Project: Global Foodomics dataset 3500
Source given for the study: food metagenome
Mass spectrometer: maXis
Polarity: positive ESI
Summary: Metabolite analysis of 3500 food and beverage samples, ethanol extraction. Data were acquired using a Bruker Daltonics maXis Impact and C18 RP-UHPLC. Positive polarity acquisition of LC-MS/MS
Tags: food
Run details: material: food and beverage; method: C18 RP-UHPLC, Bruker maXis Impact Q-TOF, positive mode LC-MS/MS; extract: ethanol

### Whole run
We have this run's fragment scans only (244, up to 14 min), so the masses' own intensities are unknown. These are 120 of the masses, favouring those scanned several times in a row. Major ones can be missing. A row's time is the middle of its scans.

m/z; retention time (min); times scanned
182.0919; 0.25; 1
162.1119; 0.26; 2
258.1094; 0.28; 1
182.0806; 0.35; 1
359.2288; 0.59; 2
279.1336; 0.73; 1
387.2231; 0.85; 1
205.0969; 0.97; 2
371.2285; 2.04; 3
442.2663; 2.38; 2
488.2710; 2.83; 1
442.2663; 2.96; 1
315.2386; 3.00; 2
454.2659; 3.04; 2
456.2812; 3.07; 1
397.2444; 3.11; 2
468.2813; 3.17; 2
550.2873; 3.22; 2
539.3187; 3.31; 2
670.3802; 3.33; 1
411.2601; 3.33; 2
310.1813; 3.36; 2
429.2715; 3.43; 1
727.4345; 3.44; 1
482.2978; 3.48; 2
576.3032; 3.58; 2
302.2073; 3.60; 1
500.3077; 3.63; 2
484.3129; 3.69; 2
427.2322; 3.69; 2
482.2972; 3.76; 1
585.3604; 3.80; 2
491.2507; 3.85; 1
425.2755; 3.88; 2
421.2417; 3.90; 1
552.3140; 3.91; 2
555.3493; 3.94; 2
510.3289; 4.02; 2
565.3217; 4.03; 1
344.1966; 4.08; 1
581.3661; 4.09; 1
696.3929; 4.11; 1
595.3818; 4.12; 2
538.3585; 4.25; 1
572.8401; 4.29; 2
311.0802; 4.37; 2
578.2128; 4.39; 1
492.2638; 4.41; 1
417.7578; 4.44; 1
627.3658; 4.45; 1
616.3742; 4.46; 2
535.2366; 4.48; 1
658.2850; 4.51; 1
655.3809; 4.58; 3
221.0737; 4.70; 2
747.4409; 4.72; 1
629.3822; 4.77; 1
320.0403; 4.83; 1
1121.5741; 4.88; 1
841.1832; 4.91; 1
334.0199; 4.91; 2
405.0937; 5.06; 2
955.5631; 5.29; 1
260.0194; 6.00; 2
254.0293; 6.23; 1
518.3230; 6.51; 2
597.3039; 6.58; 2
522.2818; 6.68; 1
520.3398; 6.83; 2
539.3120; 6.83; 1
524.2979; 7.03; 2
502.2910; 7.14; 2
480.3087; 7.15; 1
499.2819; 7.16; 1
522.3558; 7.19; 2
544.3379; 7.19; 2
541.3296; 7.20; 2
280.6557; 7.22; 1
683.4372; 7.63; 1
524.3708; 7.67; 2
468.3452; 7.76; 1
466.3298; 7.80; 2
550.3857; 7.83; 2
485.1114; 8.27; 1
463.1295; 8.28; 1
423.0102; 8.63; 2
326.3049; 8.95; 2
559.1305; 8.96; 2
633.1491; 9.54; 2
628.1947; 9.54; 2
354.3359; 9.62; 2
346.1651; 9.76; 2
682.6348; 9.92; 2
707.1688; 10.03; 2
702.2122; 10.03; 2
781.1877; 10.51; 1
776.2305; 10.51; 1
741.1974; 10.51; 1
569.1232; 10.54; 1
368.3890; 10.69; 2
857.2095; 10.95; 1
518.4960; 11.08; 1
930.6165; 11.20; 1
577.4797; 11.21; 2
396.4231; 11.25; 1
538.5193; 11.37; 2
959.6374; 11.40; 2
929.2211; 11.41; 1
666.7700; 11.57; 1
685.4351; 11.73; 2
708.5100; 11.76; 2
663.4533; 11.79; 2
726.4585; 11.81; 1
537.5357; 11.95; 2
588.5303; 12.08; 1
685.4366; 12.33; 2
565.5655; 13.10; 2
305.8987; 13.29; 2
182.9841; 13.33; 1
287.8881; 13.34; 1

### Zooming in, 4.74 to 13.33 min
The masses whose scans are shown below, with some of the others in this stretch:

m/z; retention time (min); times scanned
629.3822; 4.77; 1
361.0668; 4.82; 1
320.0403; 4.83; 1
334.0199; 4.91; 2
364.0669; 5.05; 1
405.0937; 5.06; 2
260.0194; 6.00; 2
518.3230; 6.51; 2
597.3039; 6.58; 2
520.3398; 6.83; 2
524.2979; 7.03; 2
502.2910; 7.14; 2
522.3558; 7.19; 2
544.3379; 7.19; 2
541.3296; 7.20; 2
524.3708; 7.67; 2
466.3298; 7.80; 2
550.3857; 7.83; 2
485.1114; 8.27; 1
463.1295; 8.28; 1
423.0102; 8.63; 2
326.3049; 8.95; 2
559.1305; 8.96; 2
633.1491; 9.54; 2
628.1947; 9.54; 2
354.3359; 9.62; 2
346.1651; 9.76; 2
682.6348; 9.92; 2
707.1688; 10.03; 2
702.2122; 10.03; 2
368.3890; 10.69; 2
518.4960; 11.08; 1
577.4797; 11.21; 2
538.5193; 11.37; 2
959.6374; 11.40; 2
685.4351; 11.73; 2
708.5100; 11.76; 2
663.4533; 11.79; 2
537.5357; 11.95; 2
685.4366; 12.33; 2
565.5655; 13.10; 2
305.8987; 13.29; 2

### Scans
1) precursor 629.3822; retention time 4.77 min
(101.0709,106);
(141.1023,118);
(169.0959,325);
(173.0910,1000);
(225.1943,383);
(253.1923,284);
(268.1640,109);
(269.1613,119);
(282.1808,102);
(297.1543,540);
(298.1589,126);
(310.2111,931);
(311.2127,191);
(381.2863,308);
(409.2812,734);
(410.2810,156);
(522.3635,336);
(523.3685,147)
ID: By mass alone: 101.0709 C4H9N2O+.

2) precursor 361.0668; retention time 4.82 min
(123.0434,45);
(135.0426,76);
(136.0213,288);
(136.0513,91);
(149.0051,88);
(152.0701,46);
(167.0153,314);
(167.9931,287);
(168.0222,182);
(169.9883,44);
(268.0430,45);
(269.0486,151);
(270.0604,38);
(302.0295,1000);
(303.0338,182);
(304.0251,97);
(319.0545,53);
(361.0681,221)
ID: Ion formula probably C17H17N2O3S2+. Another ion of the same compound would help confirm this. (p = 0.70).
Assigned peaks: m/z 123.0434 C7H7O2+; m/z 135.0426 C8H7O2+; m/z 136.0213 C7H6NS+; m/z 149.0051 C8H5OS+; m/z 152.0701 C8H10NO2+; m/z 167.0153 C8H7O2S+; m/z 167.9931 C7H6NS2+; m/z 268.0430 C15H10NO2S+ loss of C2H7NOS; m/z 269.0486 C15H11NO2S+•; m/z 302.0295 C15H12NO2S2+ loss of C2H5NO; m/z 319.0545 C15H15N2O2S2+ loss of C2H2O; m/z 361.0681 C17H17N2O3S2+ precursor

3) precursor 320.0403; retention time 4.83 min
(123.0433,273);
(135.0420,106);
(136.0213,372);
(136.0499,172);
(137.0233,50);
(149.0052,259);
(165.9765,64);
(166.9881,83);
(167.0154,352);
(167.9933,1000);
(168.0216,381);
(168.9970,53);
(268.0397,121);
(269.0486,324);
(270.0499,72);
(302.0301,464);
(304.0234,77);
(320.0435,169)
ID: Ion formula probably C15H14NO3S2+. (p = 0.73).
Assigned peaks: m/z 123.0433 C7H7O2+; m/z 136.0213 C7H6NS+; m/z 149.0052 C8H5OS+; m/z 165.9765 C7H4NS2+; m/z 167.0154 C8H7O2S+; m/z 167.9933 C7H6NS2+; m/z 269.0486 C15H11NO2S+•; m/z 302.0301 C15H12NO2S2+ loss of H2O; m/z 320.0435 C15H14NO3S2+ precursor

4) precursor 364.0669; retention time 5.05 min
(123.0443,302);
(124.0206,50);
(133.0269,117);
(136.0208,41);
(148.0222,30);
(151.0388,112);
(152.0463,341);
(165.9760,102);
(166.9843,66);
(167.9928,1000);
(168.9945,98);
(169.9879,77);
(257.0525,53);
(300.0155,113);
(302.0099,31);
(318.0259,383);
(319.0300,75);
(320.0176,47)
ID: Tentative formulas, best first: C17H18NO4S2+ 0.25; C13H18NO9S+ 0.22. Losses from the precursor: C2H6O to 318.0259. By mass alone: 123.0443 C7H7O2+.

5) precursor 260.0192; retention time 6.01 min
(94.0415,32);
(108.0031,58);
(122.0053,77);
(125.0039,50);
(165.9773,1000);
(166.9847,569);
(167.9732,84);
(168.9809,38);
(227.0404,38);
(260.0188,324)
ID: Ion C13H10NOS2+, likely [M+H]+ of C13H9NOS2; structure open. (p = 0.98). Class: Benzothiazoles.
Assigned peaks: m/z 122.0053 C6H4NS+; m/z 165.9773 C7H4NS2+ loss of C6H6O; m/z 166.9847 C7H5NS2+•; m/z 260.0188 C13H10NOS2+ precursor
Candidates for C13H9NOS2 [M+H]+, with the chance of each: 4-(1,3-benzothiazol-2-ylsulfanyl)phenol, Oc1ccc(Sc2nc3ccccc3s2)cc1 (0.31); 2-(1,3-benzothiazol-2-ylsulfanyl)phenol, Oc1ccccc1Sc1nc2ccccc2s1 (0.05); something else (0.64)

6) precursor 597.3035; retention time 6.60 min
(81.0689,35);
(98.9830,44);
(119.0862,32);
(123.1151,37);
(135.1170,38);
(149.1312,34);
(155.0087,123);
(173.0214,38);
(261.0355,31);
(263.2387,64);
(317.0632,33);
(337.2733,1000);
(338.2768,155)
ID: A weak lead: LPI 18:2, C27H49O12P, [M+H]+. (p = 0.66).
Assigned peaks: m/z 98.9830 H4O4P+; m/z 337.2733 C21H37O3+

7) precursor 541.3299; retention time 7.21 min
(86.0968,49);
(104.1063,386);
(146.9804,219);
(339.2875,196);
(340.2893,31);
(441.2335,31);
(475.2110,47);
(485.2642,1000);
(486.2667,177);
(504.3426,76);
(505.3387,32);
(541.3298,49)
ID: Losses from the precursor: C4H8 to 485.2642. By mass alone: 104.1063 C5H14NO+. Commonly read as 104.1063 (choline), though other structures fit.

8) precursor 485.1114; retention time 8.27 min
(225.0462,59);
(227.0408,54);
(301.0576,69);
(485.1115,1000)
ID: Composition C23H21F3N2NaO3S+; not identified further. Another ion of the same compound would help confirm this. (p = 0.90)

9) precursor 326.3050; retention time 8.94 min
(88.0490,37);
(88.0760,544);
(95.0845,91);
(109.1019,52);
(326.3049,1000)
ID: Ion C20H40NO2+, likely [M+H]+ of C20H39NO2; structure open. (p = 0.82).
Assigned peaks: m/z 88.0760 C4H10NO+; m/z 95.0845 C7H11+; m/z 109.1019 C8H13+; m/z 326.3049 C20H40NO2+ precursor

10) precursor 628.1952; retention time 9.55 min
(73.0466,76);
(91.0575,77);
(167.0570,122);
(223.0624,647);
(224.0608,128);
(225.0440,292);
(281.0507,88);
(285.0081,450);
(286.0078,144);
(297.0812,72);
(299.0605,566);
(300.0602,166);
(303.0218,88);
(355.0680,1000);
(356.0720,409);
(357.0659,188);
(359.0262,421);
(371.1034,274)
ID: Reads as siloxane background ion. (p = 0.95)

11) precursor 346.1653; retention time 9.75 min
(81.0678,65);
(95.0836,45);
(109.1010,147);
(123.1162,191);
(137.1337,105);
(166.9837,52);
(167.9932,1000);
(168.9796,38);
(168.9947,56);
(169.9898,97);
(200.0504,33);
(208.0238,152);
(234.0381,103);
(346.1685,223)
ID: Ion formula probably C19H24NO5+. The call may need more than this one scan. (p = 0.69).
Assigned peaks: m/z 109.1010 C8H13+; m/z 123.1162 C9H15+; m/z 208.0238 C9H6NO5+; m/z 234.0381 C11H8NO5+

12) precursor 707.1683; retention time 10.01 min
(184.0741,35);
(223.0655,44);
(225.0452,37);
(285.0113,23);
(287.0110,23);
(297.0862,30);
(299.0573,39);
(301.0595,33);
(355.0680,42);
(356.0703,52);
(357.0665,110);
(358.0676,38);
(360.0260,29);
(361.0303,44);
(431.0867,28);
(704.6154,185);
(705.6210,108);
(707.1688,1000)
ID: Reads as siloxane background ion. A better scan would help confirm this. (p = 0.93)

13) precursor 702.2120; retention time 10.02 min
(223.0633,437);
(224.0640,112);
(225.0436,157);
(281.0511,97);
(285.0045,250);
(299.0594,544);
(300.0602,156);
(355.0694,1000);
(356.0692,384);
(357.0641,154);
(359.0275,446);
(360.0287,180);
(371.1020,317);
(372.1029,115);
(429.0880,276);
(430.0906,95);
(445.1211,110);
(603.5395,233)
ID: Reads as siloxane background ion. (p = 0.95)

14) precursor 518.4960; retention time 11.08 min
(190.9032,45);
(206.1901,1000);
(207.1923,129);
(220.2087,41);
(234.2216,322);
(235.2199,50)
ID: Ion C34H64NO2+, likely [M+H-H2O]+ of C34H65NO3; structure open. (p = 0.84).
Assigned peaks: m/z 206.1901 C14H24N+; m/z 234.2216 C16H28N+

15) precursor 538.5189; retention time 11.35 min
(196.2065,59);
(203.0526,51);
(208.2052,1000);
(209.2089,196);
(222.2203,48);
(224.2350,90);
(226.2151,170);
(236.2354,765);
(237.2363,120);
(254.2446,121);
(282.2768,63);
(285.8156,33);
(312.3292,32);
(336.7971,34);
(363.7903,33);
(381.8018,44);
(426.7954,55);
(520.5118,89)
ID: A weak lead: Cer 34:1;O2, C34H67NO3, [M+H]+. (p = 0.66).
Assigned peaks: m/z 196.2065 C13H26N+; m/z 208.2052 C14H26N+; m/z 222.2203 C15H28N+; m/z 224.2350 C15H30N+; m/z 226.2151 C14H28NO+; m/z 236.2354 C16H30N+; m/z 282.2768 C18H36NO+

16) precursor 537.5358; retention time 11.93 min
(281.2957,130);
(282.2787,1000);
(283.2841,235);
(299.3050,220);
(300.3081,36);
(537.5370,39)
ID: Tentatively N-[2-(hexadecanoylamino)ethyl]hexadecanamide, CCCCCCCCCCCCCCCC(=O)NCCNC(=O)CCCCCCCCCCCCCCC or a related isomer (C34H68N2O2, [M+H]+). (p = 0.68). Class: Fatty Acyls.
Assigned peaks: m/z 281.2957 C18H37N2+; m/z 282.2787 C18H36NO+; m/z 299.3050 C18H39N2O+; m/z 537.5370 C34H69N2O2+ precursor

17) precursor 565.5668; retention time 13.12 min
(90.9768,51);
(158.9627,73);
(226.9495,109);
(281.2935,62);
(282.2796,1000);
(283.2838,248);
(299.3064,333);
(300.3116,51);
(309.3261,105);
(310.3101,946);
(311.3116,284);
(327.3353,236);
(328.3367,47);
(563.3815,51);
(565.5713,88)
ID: Tentatively N-[2-(hexadecanoylamino)ethyl]octadecanamide, CCCCCCCCCCCCCCCCCC(=O)NCCNC(=O)CCCCCCCCCCCCCCC or a related isomer (C36H72N2O2, [M+H]+). (p = 0.55). Class: Fatty Acyls.
Assigned peaks: m/z 281.2935 C18H37N2+; m/z 282.2796 C18H36NO+; m/z 299.3064 C18H39N2O+; m/z 309.3261 C20H41N2+; m/z 310.3101 C20H40NO+; m/z 327.3353 C20H43N2O+; m/z 565.5713 C36H73N2O2+ precursor

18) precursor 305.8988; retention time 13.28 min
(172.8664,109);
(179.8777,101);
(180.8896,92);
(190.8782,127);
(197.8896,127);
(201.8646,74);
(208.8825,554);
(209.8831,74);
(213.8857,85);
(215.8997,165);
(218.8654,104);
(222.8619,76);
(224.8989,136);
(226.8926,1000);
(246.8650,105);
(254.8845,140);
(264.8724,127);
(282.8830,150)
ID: Reads as inorganic or metal-containing ion. (p = 0.80)

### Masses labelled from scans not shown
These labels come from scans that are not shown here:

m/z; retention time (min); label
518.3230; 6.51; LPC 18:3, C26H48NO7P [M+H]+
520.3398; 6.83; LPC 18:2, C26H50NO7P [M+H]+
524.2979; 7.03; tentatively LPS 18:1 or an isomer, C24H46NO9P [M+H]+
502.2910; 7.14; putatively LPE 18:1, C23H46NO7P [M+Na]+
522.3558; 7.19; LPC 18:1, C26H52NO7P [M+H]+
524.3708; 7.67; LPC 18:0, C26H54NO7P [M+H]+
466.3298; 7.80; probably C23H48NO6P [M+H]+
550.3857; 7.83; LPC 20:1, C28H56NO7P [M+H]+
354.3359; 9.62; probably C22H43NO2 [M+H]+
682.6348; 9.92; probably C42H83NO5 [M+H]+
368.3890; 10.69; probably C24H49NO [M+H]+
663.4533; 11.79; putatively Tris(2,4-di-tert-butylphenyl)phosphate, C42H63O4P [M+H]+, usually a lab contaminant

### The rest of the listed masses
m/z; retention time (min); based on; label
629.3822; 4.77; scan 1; unknown
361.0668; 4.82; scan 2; tentatively C17H17N2O3S2+
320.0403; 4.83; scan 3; tentatively C15H14NO3S2+
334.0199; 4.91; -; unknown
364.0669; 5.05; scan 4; unknown
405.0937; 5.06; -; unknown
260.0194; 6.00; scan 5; probably C13H9NOS2 [M+H]+
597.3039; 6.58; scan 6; tentatively LPI 18:2, C27H49O12P [M+H]+
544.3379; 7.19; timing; probably [M+Na]+ of the molecule that gives 522.3558 (LPC 18:1)
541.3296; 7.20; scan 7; unknown
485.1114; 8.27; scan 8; probably C23H21F3N2NaO3S+
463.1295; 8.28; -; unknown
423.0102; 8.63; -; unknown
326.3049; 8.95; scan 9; probably C20H39NO2 [M+H]+
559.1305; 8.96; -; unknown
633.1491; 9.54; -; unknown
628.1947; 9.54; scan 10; probably a siloxane background ion
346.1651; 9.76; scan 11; tentatively C19H24NO5+
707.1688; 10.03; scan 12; probably a siloxane background ion
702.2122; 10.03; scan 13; probably a siloxane background ion
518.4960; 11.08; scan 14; probably C34H65NO3 [M+H-H2O]+
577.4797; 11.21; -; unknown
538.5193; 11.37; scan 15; tentatively Cer 34:1;O2, C34H67NO3 [M+H]+
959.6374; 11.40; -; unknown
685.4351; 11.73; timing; probably [M+Na]+ of the molecule that gives 663.4533 (putatively Tris(2,4-di-tert-butylphenyl)phosphate), usually a lab contaminant
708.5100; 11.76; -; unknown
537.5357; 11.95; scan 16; tentatively N-[2-(hexadecanoylamino)ethyl]hexadecanamide or an isomer, C34H68N2O2 [M+H]+, usually a lab contaminant
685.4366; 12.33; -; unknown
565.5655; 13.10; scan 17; tentatively N-[2-(hexadecanoylamino)ethyl]octadecanamide or an isomer, C36H72N2O2 [M+H]+, usually a lab contaminant
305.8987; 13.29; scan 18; probably an inorganic or metal-containing ion

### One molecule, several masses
- At 7.19 min, 2 masses probably come from one molecule, LPC 18:1 (C26H52NO7P): 522.3558 [M+H]+ and 544.3379 [M+Na]+.
- At 11.79 min, 2 masses probably come from one molecule, putatively Tris(2,4-di-tert-butylphenyl)phosphate (C42H63O4P), usually a lab contaminant: 663.4533 [M+H]+ and 685.4351 [M+Na]+.